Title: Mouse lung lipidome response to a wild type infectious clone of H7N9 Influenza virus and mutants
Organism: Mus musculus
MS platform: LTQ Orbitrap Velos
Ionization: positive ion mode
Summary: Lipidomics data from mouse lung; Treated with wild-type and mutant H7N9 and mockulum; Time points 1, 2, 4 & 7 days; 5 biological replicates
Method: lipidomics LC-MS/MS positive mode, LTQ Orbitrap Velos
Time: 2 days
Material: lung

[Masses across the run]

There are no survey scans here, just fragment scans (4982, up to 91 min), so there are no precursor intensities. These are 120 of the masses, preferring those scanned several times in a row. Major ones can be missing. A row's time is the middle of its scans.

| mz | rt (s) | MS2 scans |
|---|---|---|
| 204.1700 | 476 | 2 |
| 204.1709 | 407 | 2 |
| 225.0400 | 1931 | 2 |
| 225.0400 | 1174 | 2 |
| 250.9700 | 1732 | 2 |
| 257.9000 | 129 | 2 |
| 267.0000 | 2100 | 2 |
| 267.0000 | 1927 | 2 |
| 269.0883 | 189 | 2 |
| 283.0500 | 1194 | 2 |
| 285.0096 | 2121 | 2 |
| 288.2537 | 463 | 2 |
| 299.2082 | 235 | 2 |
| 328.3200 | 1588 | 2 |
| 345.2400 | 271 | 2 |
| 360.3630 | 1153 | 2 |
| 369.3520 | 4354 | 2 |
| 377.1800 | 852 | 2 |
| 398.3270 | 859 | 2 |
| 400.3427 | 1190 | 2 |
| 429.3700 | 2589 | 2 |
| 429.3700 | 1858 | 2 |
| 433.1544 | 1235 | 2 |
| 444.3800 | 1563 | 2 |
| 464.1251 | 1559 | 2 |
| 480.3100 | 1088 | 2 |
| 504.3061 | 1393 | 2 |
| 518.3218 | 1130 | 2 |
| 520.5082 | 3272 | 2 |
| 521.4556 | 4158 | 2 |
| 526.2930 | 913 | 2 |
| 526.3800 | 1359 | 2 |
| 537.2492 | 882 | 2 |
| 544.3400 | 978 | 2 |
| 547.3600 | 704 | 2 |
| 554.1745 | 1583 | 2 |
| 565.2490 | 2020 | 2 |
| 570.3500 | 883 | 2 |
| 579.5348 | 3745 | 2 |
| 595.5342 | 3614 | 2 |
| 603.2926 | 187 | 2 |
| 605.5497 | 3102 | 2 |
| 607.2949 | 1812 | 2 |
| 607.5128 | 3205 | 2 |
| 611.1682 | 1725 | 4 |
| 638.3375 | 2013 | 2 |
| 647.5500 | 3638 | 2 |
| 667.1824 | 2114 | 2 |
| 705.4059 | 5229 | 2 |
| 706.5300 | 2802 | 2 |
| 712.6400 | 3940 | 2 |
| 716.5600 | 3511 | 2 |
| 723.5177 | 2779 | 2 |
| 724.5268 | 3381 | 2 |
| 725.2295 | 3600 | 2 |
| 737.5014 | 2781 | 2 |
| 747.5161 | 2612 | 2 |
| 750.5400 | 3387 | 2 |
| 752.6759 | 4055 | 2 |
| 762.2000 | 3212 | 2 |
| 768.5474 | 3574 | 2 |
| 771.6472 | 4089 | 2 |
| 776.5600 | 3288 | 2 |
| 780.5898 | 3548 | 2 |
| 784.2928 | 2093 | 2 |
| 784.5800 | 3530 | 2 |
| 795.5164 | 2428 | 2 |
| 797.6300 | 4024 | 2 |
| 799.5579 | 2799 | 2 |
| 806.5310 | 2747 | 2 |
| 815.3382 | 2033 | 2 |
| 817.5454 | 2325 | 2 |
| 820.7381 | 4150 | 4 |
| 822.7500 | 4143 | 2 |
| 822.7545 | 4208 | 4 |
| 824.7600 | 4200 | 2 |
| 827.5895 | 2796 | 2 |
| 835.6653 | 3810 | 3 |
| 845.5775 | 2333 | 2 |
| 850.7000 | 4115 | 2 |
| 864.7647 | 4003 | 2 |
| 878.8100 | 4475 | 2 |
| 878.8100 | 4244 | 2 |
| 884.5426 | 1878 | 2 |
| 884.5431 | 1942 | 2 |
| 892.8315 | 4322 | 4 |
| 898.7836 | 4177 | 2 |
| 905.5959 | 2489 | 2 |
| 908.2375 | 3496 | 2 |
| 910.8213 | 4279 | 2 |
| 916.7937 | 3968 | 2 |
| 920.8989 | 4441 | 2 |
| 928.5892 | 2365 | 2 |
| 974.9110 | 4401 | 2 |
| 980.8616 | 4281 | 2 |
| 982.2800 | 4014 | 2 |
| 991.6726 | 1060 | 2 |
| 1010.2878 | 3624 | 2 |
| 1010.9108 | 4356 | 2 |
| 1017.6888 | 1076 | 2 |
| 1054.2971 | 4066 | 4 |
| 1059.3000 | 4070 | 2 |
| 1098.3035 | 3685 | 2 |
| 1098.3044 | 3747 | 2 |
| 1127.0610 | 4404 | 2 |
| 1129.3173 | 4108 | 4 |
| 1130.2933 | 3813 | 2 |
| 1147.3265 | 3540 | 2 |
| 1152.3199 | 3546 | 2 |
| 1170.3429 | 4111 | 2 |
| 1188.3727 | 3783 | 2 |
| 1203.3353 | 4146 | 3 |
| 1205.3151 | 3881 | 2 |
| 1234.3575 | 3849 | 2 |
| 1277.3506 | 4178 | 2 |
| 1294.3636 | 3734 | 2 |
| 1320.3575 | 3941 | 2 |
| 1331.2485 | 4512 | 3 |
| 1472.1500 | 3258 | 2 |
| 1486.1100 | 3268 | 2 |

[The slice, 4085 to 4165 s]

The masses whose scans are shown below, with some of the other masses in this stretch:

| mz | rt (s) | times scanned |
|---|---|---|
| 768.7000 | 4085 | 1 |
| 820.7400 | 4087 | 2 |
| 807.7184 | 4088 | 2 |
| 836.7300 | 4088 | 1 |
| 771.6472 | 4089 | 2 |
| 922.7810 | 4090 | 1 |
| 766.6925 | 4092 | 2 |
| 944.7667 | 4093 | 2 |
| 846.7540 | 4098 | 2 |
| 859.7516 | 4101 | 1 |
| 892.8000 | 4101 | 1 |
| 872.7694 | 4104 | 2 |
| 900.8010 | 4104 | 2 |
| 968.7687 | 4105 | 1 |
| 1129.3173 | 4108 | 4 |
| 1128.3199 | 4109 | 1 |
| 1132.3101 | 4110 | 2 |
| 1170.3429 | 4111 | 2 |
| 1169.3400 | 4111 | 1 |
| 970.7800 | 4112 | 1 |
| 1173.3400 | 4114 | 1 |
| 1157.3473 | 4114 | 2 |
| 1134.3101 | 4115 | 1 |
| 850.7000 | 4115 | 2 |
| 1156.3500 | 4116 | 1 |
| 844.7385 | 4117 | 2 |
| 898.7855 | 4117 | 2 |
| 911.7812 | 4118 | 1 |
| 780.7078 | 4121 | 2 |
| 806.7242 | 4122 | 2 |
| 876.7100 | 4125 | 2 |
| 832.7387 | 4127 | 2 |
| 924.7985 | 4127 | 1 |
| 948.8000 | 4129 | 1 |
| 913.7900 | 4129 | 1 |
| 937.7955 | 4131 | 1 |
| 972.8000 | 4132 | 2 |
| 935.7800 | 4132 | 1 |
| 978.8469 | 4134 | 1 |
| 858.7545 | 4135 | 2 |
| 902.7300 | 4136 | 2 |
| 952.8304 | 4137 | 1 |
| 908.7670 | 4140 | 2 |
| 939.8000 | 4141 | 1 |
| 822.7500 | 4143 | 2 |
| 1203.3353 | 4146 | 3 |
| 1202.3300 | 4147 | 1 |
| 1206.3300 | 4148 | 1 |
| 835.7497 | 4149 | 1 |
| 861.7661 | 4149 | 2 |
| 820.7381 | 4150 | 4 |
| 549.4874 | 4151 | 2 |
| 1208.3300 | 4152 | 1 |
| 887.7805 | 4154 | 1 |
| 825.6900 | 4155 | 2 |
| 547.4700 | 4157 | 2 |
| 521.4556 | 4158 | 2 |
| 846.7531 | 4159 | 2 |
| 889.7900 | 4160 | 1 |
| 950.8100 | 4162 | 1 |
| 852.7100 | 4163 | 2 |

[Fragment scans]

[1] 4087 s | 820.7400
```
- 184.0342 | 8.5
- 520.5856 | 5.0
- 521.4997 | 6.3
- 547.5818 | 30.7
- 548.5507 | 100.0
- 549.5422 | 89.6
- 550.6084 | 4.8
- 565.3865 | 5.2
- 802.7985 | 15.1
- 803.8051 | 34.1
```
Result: Best ion formula, uncertain: C51H98NO6+.

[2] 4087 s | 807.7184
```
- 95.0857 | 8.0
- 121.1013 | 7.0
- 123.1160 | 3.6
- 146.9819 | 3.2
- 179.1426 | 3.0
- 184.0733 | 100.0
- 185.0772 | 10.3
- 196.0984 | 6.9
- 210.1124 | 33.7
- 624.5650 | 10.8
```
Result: By mass alone: 121.1013 C9H13+, 95.0857 C7H11+. Formula: undetermined. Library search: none.

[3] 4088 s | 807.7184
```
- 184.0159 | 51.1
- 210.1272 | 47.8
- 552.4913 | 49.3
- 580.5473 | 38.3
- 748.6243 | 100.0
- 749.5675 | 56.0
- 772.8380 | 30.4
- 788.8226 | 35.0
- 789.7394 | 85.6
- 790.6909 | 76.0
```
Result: Best ion formula, uncertain: C49H95N2O6+. Another ion of the same compound would help confirm this.

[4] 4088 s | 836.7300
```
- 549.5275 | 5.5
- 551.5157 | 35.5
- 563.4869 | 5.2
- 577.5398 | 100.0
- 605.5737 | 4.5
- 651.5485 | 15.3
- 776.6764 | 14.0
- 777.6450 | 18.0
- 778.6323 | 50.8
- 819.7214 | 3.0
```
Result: Best ion formula, uncertain: C51H98NO7+. This scan alone may not settle the call.

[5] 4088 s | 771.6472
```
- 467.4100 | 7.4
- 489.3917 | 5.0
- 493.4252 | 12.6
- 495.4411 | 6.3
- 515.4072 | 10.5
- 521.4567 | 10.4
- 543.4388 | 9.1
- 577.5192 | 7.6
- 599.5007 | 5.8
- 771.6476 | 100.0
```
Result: C47H88NaO6+; most likely C47H88O6 as [M+Na]+. No structure assigned.
Annotated peaks: 771.6476 C47H88NaO6+ precursor; 599.5007 C37H68NaO4+; 543.4388 C33H60NaO4+; 515.4072 C31H56NaO4+; 489.3917 C29H54NaO4+

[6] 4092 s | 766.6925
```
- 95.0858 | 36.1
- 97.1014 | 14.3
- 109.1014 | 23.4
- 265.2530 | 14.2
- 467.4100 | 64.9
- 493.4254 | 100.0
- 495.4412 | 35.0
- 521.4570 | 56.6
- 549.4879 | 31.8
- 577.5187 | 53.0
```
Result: Elutes with scan 5, and the two masses fit one molecule, C47H88O6, as [M+Na]+ there and [M+NH4]+ here. Level 3: TG 44:1 | C47H88O6 | [M+NH4]+.
Annotated peaks: 577.5187 C37H69O4+; 549.4879 C35H65O4+; 521.4570 C33H61O4+; 495.4412 C31H59O4+; 493.4254 C31H57O4+; 467.4100 C29H55O4+; 265.2530 C18H33O+; 109.1014 C8H13+; 97.1014 C7H13+; 95.0858 C7H11+

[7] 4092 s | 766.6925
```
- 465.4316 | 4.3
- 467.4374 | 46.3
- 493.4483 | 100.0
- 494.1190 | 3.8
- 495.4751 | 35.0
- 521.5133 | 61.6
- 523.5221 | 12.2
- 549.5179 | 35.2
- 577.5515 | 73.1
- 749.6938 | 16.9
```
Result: Appears at about the same time as scan 5, and together they fit one molecule, C47H88O6, as [M+Na]+ there and [M+NH4]+ here. The ion is then C47H92NO6+.

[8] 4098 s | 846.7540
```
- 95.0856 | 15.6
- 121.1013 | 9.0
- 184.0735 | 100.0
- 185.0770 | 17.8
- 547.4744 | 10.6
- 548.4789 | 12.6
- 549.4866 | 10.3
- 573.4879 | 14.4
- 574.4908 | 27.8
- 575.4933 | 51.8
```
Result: By mass alone: 121.1013 C9H13+, 95.0856 C7H11+. Formula: undetermined. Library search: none.

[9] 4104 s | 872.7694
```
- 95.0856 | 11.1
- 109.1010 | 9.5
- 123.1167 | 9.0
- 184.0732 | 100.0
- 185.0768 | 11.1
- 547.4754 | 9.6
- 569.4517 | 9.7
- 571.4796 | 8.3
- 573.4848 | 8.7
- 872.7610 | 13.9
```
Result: By mass alone: 123.1167 C9H15+, 109.1010 C8H13+, 95.0856 C7H11+. Formula: undetermined. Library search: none.

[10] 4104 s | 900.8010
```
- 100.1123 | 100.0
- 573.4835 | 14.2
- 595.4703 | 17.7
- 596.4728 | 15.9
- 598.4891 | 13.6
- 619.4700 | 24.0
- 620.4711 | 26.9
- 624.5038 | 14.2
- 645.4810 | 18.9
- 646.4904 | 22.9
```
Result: Best ion formula, uncertain: C57H106NO6+.

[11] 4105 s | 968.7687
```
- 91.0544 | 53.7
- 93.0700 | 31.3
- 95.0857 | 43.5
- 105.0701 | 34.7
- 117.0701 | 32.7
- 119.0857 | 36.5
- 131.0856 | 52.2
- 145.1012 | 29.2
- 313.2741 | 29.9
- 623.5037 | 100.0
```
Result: Level 3: TG 60:12 | C63H98O6 | [M+NH4]+.
Annotated peaks: 623.5037 C41H67O4+; 313.2741 C19H37O3+; 145.1012 C11H13+; 131.0856 C10H11+; 119.0857 C9H11+; 117.0701 C9H9+; 105.0701 C8H9+; 95.0857 C7H11+; 93.0700 C7H9+; 91.0544 C7H7+

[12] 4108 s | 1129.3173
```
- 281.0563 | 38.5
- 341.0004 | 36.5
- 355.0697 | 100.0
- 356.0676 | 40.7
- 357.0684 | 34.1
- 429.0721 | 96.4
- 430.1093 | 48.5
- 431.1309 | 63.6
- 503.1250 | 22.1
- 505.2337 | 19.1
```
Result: Reads as siloxane background ion. This scan alone may not settle the call.

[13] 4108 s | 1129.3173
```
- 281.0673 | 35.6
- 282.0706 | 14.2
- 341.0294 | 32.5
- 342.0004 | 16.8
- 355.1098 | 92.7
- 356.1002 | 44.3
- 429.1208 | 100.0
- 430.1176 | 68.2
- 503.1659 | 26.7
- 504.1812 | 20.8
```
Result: Reads as siloxane background ion. This scan alone may not settle the call.

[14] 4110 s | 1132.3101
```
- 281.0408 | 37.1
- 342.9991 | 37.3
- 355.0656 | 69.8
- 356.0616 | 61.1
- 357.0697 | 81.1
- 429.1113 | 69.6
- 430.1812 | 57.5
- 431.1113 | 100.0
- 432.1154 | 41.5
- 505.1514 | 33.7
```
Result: Reads as siloxane background ion. This scan alone may not settle the call.

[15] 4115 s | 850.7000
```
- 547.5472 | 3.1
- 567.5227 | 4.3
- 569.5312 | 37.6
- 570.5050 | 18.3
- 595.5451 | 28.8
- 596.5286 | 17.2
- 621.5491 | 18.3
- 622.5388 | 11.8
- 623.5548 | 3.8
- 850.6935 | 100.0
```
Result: Best ion formula, uncertain: C53H94NaO6+.

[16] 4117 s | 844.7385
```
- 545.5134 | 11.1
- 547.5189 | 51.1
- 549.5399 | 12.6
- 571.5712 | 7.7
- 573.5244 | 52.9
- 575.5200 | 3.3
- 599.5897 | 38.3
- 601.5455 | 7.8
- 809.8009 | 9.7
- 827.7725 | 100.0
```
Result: Composition C53H98NO6+; not identified further. This scan alone may not settle the call.

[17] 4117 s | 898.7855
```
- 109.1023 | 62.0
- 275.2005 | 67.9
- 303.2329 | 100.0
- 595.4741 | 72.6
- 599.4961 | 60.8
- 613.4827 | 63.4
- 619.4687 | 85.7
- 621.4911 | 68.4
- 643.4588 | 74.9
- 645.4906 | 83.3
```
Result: C57H104NO6+; most likely C57H100O6 as [M+NH4]+. No structure assigned.

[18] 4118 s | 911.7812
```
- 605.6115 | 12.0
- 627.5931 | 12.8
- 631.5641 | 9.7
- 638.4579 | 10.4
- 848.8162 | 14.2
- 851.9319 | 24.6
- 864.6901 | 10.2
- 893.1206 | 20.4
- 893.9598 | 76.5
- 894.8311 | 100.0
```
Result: Best ion formula, uncertain: C57H103N2O6+. Another ion of the same compound would help confirm this.

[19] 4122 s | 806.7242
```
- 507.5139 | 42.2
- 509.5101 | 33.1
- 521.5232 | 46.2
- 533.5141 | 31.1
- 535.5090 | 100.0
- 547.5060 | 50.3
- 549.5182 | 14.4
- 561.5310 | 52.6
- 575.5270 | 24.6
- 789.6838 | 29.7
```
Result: Best ion formula, uncertain: C50H96NO6+.

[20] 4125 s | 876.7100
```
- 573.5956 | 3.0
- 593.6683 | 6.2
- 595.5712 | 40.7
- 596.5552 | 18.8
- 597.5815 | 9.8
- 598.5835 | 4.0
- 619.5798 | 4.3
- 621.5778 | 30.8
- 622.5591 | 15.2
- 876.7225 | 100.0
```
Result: Best ion formula, uncertain: C55H96NaO6+. The selected precursor is its M+1 isotope peak.

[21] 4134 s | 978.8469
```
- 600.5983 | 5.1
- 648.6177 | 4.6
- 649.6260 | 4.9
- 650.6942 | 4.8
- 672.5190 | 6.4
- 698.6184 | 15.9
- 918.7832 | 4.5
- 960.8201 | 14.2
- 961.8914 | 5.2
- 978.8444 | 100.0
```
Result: Composition C63H112NO6+; not identified further.
Annotated peaks: 978.8444 C63H112NO6+ precursor; 960.8201 C63H108O6+•; 698.6184 C46H82O4+•; 672.5190 C41H70NO6+; 649.6260 C46H81O+

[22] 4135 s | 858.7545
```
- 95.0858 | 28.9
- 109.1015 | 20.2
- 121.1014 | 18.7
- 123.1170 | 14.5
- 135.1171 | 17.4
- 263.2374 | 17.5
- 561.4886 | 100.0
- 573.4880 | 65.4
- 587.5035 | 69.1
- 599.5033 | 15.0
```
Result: [M+NH4]+ of TG 51:4, C54H96O6 (rule-based lipid annotation).
Annotated peaks: 599.5033 C39H67O4+; 587.5035 C38H67O4+; 573.4880 C37H65O4+; 561.4886 C36H65O4+; 263.2374 C18H31O+; 135.1171 C10H15+; 123.1170 C9H15+; 121.1014 C9H13+; 109.1015 C8H13+; 95.0858 C7H11+

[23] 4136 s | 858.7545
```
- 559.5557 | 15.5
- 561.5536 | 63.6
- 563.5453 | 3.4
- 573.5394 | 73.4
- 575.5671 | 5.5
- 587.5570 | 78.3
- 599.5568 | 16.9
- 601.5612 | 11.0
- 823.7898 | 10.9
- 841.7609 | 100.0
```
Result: Composition C54H100NO6+; not identified further. This scan alone may not settle the call. Some main peaks are unassigned, so the spectrum may be mixed.

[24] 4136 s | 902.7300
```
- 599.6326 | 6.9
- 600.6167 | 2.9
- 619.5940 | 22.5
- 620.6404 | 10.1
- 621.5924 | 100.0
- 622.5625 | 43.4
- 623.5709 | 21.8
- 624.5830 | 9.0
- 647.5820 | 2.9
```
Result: Best ion formula, uncertain: C57H98NaO6+.

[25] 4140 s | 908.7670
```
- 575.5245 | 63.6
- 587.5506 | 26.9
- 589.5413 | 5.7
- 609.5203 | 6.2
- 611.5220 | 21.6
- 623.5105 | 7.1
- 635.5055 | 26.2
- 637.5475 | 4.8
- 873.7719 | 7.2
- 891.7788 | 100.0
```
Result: Best ion formula, uncertain: C58H102NO6+.

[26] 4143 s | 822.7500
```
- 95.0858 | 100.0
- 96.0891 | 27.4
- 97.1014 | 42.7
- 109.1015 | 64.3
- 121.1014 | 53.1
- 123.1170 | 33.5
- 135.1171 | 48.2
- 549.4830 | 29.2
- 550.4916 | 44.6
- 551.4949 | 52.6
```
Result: Best ion formula, uncertain: C51H98NO6+.

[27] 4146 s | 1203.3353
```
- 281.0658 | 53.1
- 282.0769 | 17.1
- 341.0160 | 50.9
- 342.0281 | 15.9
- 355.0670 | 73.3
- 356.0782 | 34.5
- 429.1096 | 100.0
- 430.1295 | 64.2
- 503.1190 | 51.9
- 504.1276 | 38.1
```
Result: Reads as siloxane background ion. This scan alone may not settle the call.

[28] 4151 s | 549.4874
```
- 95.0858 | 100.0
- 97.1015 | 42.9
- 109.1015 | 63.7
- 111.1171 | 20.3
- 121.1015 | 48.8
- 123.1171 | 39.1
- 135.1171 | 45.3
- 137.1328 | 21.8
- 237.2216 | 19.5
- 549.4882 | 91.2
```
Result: C35H65O4+; most likely C35H66O5 as [M+H-H2O]+. No structure assigned.
Annotated peaks: 549.4882 C35H65O4+ precursor; 237.2216 C16H29O+; 137.1328 C10H17+; 135.1171 C10H15+; 123.1171 C9H15+; 121.1015 C9H13+; 111.1171 C8H15+; 109.1015 C8H13+; 97.1015 C7H13+; 95.0858 C7H11+

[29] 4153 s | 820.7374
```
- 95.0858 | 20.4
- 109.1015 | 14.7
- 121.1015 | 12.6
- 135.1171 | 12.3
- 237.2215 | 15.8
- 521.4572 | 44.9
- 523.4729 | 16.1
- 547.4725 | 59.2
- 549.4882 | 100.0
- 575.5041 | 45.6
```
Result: Level 3: TG 48:2 | C51H94O6 | [M+NH4]+.
Annotated peaks: 575.5041 C37H67O4+; 549.4882 C35H65O4+; 547.4725 C35H63O4+; 523.4729 C33H63O4+; 521.4572 C33H61O4+; 237.2215 C16H29O+; 135.1171 C10H15+; 121.1015 C9H13+; 109.1015 C8H13+; 95.0858 C7H11+

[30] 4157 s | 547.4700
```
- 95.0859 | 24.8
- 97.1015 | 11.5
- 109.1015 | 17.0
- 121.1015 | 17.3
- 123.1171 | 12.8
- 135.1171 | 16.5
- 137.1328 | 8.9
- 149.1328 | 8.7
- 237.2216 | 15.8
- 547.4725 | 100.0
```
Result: Composition C35H63O4+; not identified further.
Annotated peaks: 547.4725 C35H63O4+ precursor; 237.2216 C16H29O+; 149.1328 C11H17+; 137.1328 C10H17+; 135.1171 C10H15+; 123.1171 C9H15+; 121.1015 C9H13+; 109.1015 C8H13+; 97.1015 C7H13+; 95.0859 C7H11+

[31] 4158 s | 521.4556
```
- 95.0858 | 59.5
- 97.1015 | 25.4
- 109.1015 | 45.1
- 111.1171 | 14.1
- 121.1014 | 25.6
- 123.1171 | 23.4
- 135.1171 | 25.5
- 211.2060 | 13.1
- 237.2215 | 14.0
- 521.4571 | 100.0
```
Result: Composition C33H61O4+; not identified further. Class: Glycerolipids.
Annotated peaks: 521.4571 C33H61O4+ precursor; 237.2215 C16H29O+; 211.2060 C14H27O+; 135.1171 C10H15+; 123.1171 C9H15+; 121.1014 C9H13+; 111.1171 C8H15+; 109.1015 C8H13+; 97.1015 C7H13+; 95.0858 C7H11+

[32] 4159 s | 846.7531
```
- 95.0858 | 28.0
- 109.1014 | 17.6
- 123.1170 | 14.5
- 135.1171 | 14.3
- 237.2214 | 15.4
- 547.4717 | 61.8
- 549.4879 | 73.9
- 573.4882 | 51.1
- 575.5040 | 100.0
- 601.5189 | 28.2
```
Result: Lipid: TG 50:3 (C53H96O6, [M+NH4]+).
Annotated peaks: 601.5189 C39H69O4+; 575.5040 C37H67O4+; 573.4882 C37H65O4+; 549.4879 C35H65O4+; 547.4717 C35H63O4+; 237.2214 C16H29O+; 135.1171 C10H15+; 123.1170 C9H15+; 109.1014 C8H13+; 95.0858 C7H11+

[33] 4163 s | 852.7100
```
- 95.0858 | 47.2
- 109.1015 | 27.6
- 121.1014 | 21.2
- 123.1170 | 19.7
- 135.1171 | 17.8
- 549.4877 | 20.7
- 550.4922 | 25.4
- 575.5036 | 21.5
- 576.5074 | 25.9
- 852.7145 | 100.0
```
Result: Level 3: TG 51:7 | C54H90O6 | [M+NH4]+.
Annotated peaks: 852.7145 C54H94NO6+ precursor; 575.5036 C37H67O4+; 549.4877 C35H65O4+; 135.1171 C10H15+; 123.1170 C9H15+; 121.1014 C9H13+; 109.1015 C8H13+; 95.0858 C7H11+

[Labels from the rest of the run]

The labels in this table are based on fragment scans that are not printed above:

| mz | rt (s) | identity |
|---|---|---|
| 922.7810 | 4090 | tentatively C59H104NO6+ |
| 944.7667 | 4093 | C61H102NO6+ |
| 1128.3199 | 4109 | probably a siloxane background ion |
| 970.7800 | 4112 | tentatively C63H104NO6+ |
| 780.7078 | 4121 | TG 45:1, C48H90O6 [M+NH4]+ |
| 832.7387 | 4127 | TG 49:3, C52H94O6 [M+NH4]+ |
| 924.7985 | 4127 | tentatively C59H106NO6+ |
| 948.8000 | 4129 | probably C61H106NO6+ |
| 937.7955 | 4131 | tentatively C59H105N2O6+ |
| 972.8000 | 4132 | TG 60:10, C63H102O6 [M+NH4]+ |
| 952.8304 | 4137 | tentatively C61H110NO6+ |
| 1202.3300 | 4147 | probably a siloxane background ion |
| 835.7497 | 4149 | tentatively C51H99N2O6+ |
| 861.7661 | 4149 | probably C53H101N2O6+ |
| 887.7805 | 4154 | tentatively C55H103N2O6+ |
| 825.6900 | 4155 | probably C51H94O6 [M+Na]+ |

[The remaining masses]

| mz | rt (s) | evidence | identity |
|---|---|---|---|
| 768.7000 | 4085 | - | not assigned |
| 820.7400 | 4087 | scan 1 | tentatively C51H98NO6+ |
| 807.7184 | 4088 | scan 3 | tentatively C49H95N2O6+ |
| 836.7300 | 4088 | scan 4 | tentatively C51H98NO7+ |
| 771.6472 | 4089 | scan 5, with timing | probably [M+Na]+ of the molecule that gives 766.6925 (TG 44:1) |
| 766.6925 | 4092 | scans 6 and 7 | TG 44:1, C47H88O6 [M+NH4]+ |
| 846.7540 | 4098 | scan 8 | not assigned |
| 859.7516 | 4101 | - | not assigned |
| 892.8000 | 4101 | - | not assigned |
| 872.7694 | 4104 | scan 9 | not assigned |
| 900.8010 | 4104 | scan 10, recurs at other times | tentatively C57H106NO6+ (perhaps background, or a peak's tail) |
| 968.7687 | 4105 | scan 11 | TG 60:12, C63H98O6 [M+NH4]+ |
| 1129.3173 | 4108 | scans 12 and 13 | probably a siloxane background ion |
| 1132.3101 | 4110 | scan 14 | probably a siloxane background ion |
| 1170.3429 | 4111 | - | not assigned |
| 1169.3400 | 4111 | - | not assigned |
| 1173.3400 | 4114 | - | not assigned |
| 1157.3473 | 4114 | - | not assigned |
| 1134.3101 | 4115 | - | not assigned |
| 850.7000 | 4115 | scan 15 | perhaps an isotope peak of C53H94NaO6+ |
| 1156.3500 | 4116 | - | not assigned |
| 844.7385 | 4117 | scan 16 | probably C53H98NO6+ |
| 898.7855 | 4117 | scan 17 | probably C57H100O6 [M+NH4]+ |
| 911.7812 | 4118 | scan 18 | tentatively C57H103N2O6+ |
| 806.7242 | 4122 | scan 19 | tentatively C50H96NO6+ |
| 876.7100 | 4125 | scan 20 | perhaps an isotope peak of C55H96NaO6+ |
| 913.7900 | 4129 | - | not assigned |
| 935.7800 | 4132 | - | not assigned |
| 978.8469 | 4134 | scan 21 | C63H112NO6+ |
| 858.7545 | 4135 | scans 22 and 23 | TG 51:4, C54H96O6 [M+NH4]+ |
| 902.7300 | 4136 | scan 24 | perhaps an isotope peak of C57H98NaO6+ |
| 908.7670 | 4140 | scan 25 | tentatively C58H102NO6+ |
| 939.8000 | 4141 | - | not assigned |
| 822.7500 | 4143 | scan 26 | perhaps an isotope peak of C51H98NO6+ |
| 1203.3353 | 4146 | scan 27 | probably a siloxane background ion |
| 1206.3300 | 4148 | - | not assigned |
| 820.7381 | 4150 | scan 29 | TG 48:2, C51H94O6 [M+NH4]+ |
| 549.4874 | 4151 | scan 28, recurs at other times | probably C35H66O5 [M+H-H2O]+ (perhaps background, or a peak's tail) |
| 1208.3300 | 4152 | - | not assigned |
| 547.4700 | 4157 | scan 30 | C35H63O4+ |
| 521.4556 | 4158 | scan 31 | C33H61O4+ |
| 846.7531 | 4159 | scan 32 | TG 50:3, C53H96O6 [M+NH4]+ |
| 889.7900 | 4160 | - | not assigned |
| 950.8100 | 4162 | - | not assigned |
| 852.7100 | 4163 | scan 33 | TG 51:7, C54H90O6 [M+NH4]+ |

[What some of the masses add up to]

- At 4092 s, 2 masses probably come from one molecule, TG 44:1 (C47H88O6): 766.6925 [M+NH4]+ and 771.6472 [M+Na]+.